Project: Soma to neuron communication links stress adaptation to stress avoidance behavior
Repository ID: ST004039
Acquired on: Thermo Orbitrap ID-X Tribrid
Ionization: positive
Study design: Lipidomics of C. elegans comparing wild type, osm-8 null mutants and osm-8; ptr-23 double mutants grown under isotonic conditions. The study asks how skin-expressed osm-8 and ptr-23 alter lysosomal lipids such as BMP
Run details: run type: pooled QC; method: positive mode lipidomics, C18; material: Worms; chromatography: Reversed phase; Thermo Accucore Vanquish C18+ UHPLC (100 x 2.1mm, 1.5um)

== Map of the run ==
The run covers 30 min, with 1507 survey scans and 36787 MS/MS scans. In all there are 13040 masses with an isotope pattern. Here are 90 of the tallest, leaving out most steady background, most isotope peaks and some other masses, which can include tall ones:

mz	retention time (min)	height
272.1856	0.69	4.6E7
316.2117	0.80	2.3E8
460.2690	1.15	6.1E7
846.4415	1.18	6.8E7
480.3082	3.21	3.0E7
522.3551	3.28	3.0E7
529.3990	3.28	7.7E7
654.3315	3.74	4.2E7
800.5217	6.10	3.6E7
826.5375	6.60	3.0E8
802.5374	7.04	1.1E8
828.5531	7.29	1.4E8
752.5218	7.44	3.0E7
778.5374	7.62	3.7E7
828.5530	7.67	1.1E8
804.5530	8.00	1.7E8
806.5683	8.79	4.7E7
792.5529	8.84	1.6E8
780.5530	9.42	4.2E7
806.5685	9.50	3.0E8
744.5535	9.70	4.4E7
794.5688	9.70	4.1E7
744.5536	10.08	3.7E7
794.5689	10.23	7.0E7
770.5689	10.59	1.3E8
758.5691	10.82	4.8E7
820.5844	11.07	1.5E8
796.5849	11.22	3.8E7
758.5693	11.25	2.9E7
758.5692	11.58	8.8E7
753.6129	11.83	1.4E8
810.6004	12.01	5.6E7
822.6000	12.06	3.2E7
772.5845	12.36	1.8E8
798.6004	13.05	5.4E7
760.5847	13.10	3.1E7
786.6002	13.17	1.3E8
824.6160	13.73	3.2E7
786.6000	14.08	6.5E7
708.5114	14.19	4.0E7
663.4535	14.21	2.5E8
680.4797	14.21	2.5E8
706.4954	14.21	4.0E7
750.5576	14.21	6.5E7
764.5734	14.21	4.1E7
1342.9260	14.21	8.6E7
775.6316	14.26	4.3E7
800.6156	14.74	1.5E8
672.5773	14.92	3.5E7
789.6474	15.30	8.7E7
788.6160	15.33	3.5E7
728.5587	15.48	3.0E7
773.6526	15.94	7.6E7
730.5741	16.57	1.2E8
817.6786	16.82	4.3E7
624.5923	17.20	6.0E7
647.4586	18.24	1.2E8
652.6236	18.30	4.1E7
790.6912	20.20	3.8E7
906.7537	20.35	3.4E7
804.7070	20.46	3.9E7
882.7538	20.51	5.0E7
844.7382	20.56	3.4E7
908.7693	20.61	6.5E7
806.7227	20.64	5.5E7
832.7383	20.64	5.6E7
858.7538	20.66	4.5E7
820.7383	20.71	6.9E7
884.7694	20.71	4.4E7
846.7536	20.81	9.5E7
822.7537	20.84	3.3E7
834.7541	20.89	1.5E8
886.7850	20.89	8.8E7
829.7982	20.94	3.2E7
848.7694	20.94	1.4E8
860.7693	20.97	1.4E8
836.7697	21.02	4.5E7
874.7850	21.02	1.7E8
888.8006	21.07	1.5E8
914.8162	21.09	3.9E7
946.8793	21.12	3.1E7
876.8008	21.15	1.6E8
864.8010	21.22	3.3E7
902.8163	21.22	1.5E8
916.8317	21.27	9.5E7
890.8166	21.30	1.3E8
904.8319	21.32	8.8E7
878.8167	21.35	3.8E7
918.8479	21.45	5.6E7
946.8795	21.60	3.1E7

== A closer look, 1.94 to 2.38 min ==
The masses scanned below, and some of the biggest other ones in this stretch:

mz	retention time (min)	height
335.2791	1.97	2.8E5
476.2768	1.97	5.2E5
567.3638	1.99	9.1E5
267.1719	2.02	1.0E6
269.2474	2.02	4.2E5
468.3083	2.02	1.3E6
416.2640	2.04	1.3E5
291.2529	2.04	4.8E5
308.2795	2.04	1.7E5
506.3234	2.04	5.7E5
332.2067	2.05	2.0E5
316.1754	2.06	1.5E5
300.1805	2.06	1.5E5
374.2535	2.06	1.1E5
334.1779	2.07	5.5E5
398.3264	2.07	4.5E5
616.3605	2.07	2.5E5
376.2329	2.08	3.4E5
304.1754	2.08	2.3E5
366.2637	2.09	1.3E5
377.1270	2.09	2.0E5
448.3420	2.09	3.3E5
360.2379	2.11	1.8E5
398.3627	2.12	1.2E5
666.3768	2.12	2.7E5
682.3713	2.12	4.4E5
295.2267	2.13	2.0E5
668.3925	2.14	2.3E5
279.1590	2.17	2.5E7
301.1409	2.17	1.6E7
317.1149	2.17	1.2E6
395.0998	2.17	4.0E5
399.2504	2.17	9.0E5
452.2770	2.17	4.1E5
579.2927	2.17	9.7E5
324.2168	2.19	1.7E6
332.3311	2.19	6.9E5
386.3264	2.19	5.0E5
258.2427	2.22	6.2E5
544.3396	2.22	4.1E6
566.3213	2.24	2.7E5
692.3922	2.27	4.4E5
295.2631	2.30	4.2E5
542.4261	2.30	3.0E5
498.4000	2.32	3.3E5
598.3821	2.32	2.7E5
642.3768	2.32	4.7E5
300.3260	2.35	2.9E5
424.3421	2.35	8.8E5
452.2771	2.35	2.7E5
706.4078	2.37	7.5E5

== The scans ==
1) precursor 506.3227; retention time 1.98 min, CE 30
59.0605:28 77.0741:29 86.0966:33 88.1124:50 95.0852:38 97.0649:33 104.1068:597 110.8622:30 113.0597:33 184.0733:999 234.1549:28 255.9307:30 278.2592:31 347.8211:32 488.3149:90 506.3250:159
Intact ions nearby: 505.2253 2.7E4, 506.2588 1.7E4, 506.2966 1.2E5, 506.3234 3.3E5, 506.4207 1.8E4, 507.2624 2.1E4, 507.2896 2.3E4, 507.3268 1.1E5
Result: Level 3: LPC 17:2 | C25H48NO7P | [M+H]+.
Assigned peaks:
88.1124 C5H14N+
104.1068 C5H14NO+
184.0733 C5H15NO4P+
506.3250 C25H49NO7P+ precursor

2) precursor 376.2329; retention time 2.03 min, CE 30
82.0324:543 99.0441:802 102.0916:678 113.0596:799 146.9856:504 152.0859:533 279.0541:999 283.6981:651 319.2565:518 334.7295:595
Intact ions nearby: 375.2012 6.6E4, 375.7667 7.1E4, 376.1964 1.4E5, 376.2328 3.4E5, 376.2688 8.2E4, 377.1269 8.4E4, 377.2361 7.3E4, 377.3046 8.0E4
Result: Best ion formula, uncertain: C18H34NO7+. This scan alone may not settle the call. Some main peaks are unassigned, so the spectrum may be mixed. The spectrum may be mixed.

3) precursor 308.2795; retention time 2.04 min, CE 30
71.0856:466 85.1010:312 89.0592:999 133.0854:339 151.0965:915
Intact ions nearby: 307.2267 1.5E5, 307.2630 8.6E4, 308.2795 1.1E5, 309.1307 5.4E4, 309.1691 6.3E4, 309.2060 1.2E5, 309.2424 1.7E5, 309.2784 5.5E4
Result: Ion C16H38NO4+, likely [M+NH4]+ of C16H34O4; structure open. Estimated probability 0.99. Class: Organooxygen compounds.
Chance of each structure for C16H34O4 [M+NH4]+:
2-[2-(2-decoxyethoxy)ethoxy]ethanol, CCCCCCCCCCOCCOCCOCCO 0.17
2-[2-(2-decan-2-yloxyethoxy)ethoxy]ethanol, CCCCCCCCC(C)OCCOCCOCCO 0.13
2-[2-(2-decan-3-yloxyethoxy)ethoxy]ethanol, CCCCCCCC(CC)OCCOCCOCCO 0.04
none of these 0.66
Assigned peaks:
71.0856 C5H11+
85.1010 C6H13+
151.0965 C6H15O4+

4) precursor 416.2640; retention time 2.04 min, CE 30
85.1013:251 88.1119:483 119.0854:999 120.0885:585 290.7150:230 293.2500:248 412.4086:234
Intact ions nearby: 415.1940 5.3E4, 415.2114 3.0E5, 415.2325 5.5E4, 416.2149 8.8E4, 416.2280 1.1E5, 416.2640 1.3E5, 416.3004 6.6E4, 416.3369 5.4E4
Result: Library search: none. No confident formula. Fragments with one fitting formula: 119.0854 C9H11+, 88.1119 C5H14N+, 85.1013 C6H13+. The spectrum may be mixed.

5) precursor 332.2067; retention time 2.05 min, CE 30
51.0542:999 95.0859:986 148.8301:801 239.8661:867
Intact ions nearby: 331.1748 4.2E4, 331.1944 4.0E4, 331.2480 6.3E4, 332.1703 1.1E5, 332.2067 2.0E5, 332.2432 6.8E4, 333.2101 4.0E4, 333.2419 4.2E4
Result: Best ion formula, uncertain: C16H30NO6+. This scan alone may not settle the call. Some main peaks are unassigned, so the spectrum may be mixed. The spectrum may be mixed.

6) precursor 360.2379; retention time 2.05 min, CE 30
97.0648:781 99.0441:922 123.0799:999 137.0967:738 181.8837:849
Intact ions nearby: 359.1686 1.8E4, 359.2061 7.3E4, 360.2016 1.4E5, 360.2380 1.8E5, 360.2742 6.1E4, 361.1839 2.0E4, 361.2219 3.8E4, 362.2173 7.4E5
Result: Best ion formula, uncertain: C18H34NO6+. This scan alone may not settle the call. Estimated probability 0.88. The spectrum may be mixed.
Assigned peaks:
97.0648 C6H9O+
99.0441 C5H7O2+
123.0799 C8H11O+
137.0967 C9H13O+

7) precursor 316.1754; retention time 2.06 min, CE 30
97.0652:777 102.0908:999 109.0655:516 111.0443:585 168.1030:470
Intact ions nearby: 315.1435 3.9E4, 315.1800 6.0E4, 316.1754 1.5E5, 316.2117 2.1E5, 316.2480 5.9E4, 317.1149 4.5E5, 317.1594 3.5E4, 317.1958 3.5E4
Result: Best ion formula, uncertain: C15H26NO6+. Estimated probability 0.69. The spectrum may be mixed.
Assigned peaks:
97.0652 C6H9O+
102.0908 C5H12NO+
109.0655 C7H9O+
111.0443 C6H7O2+

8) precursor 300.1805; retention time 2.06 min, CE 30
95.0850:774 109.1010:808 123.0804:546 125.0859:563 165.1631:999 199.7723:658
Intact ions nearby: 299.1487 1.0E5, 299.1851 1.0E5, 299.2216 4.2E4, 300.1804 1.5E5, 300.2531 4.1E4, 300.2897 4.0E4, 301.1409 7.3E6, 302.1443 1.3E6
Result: Best ion formula, uncertain: C15H26NO5+. Estimated probability 0.67.
Assigned peaks:
95.0850 C7H11+
109.1010 C8H13+
123.0804 C8H11O+
165.1631 C12H21+

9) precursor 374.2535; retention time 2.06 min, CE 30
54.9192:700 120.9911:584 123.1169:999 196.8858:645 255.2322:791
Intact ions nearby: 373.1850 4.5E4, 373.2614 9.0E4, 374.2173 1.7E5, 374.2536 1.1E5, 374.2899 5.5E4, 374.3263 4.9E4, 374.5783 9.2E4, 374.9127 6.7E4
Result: Best ion formula, uncertain: C19H36NO6+. Estimated probability 0.54. The spectrum may be mixed.
Assigned peaks:
123.1169 C9H15+
255.2322 C16H31O2+

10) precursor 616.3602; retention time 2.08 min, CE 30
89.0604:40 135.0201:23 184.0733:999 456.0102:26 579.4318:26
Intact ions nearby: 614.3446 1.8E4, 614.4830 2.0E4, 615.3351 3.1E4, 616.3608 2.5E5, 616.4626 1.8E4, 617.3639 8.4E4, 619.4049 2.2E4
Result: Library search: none. Formula candidates: C31H55NO9P+, score 0.53. If right, neutral C31H54NO9P, [M+H]+.

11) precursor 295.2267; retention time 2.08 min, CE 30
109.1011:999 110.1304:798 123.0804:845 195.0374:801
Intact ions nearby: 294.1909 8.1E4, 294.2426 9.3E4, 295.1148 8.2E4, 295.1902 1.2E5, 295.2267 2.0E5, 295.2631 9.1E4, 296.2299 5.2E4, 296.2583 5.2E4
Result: Best ion formula, uncertain: C18H31O3+. Estimated probability 0.85. The spectrum may be mixed.
Assigned peaks:
109.1011 C8H13+
123.0804 C8H11O+

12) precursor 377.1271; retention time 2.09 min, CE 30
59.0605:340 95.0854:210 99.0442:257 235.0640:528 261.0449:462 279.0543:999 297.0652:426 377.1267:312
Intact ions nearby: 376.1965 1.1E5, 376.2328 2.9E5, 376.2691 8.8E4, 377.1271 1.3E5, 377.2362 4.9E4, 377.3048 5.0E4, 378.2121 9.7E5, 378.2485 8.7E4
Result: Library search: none. Formula candidates: C17H21N4O4S+, score 0.19. Fragments with one fitting formula: 99.0442 C5H7O2+, 95.0854 C7H11+, 59.0605 C2H7N2+. The spectrum may be mixed.

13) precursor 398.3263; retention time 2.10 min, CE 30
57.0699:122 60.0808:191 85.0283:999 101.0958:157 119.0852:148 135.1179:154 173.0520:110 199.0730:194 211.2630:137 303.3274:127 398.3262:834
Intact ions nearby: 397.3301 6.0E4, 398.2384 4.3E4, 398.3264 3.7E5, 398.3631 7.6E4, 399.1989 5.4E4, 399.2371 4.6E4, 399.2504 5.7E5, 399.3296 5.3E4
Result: Best ion formula, uncertain: C23H44NO4+. Estimated probability 0.77.
Assigned peaks:
57.0699 C4H9+
60.0808 C3H10N+
85.0283 C4H5O2+
101.0958 C6H13O+
119.0852 C9H11+
398.3262 C23H44NO4+ precursor

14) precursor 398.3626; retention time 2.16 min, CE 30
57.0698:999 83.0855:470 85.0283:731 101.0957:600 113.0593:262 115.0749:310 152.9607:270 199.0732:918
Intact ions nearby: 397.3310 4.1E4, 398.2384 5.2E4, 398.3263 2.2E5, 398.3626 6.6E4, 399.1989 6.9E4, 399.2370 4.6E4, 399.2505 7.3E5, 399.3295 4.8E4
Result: Best ion formula, uncertain: C24H48NO3+. Estimated probability 0.81. The spectrum may be mixed.
Assigned peaks:
57.0698 C4H9+
83.0855 C6H11+
85.0283 C4H5O2+
101.0957 C6H13O+
113.0593 C6H9O2+
115.0749 C6H11O2+

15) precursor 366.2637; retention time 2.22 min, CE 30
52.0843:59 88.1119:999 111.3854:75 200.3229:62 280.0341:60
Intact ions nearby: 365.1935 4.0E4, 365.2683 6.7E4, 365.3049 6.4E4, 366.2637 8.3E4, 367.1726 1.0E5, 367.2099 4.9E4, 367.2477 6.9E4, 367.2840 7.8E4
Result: Best ion formula, uncertain: C21H36NO4+. This scan alone may not settle the call. Estimated probability 0.88.
Assigned peaks:
88.1119 C5H14N+

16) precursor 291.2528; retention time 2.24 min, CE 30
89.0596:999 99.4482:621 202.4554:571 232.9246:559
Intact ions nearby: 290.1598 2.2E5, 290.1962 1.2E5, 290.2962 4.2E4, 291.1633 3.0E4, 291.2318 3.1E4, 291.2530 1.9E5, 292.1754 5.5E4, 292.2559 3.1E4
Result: Ion formula C16H35O4+; adduct and structure open. This scan alone may not settle the call. Some main peaks are unassigned, so the spectrum may be mixed.

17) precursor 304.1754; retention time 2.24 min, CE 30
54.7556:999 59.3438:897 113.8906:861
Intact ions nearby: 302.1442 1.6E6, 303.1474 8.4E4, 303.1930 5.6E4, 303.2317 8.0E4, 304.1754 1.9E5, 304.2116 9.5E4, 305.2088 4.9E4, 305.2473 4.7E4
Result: Ion formula C14H26NO6+; adduct and structure open. This scan alone may not settle the call. Some main peaks are unassigned, so the spectrum may be mixed.

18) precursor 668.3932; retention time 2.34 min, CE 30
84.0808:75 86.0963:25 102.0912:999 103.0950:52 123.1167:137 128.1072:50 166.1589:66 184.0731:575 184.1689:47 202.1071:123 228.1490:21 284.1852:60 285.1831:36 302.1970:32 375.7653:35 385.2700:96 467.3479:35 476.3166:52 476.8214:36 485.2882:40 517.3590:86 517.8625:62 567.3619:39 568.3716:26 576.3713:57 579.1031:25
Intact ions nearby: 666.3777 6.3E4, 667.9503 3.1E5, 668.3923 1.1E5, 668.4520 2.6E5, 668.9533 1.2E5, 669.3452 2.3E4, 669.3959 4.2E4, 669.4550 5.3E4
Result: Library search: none. No confident formula. Fragments with one fitting formula: 166.1589 C11H20N+, 128.1072 C7H14NO+, 123.1167 C9H15+, 102.0912 C5H12NO+, 84.0808 C5H10N+. The spectrum may be mixed.

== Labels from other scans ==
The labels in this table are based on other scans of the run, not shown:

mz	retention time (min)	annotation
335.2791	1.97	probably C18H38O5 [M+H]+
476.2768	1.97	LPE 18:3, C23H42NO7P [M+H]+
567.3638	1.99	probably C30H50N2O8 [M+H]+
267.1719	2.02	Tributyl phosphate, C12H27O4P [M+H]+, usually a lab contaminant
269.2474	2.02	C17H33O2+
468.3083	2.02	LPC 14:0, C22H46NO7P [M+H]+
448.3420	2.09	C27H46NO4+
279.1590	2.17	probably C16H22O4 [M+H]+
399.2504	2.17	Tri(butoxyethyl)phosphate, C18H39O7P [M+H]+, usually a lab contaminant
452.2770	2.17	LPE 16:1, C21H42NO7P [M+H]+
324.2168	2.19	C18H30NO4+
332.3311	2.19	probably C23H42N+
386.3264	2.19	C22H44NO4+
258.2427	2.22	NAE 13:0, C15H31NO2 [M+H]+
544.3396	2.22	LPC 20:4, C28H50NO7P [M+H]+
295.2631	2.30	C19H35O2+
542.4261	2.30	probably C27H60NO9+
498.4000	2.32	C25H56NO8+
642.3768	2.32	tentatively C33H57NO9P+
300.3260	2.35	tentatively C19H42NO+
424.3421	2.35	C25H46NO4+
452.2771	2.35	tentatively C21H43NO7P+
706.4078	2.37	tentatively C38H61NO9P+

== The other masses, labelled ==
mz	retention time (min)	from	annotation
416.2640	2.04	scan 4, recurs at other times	unlabelled (perhaps background, or a peak's tail)
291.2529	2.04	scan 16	probably C16H35O4+ (the spectrum may be mixed)
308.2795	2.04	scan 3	probably C16H34O4 [M+NH4]+
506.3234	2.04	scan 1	LPC 17:2, C25H48NO7P [M+H]+
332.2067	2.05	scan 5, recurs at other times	tentatively C16H30NO6+ (the spectrum may be mixed) (perhaps background, or a peak's tail)
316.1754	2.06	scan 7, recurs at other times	tentatively C15H26NO6+ (the spectrum may be mixed) (perhaps background, or a peak's tail)
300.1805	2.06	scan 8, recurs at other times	tentatively C15H26NO5+ (perhaps background, or a peak's tail)
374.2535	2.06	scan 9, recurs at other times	tentatively C19H36NO6+ (the spectrum may be mixed) (perhaps background, or a peak's tail)
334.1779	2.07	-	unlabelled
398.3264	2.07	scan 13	tentatively C23H44NO4+
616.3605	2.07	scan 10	unlabelled
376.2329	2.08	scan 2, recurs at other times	tentatively C18H34NO7+ (the spectrum may be mixed) (perhaps background, or a peak's tail)
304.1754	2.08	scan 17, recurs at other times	probably C14H26NO6+ (the spectrum may be mixed) (perhaps background, or a peak's tail)
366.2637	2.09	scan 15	tentatively C21H36NO4+
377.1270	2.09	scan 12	unlabelled
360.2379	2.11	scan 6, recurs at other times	tentatively C18H34NO6+ (the spectrum may be mixed) (perhaps background, or a peak's tail)
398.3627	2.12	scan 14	tentatively C24H48NO3+ (the spectrum may be mixed)
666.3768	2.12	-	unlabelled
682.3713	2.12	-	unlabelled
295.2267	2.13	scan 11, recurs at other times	tentatively C18H31O3+ (the spectrum may be mixed) (perhaps background, or a peak's tail)
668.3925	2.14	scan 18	unlabelled
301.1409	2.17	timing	probably [M+Na]+ of the molecule that gives 279.1590 (C16H22O4)
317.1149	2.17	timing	probably [M+K]+ of the molecule that gives 279.1590 (C16H22O4)
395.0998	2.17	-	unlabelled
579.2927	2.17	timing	probably [2M+Na]+ of the molecule that gives 279.1590 (C16H22O4)
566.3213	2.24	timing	probably [M+Na]+ of the molecule that gives 544.3396 (LPC 20:4)
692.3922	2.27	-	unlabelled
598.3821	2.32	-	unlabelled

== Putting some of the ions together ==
- At 2.17 min, 4 masses probably come from one molecule, C16H22O4: 279.1590 [M+H]+, 301.1409 [M+Na]+, 317.1149 [M+K]+ and 579.2927 [2M+Na]+.
- At 2.22 min, 2 masses probably come from one molecule, LPC 20:4 (C28H50NO7P): 544.3396 [M+H]+ and 566.3213 [M+Na]+.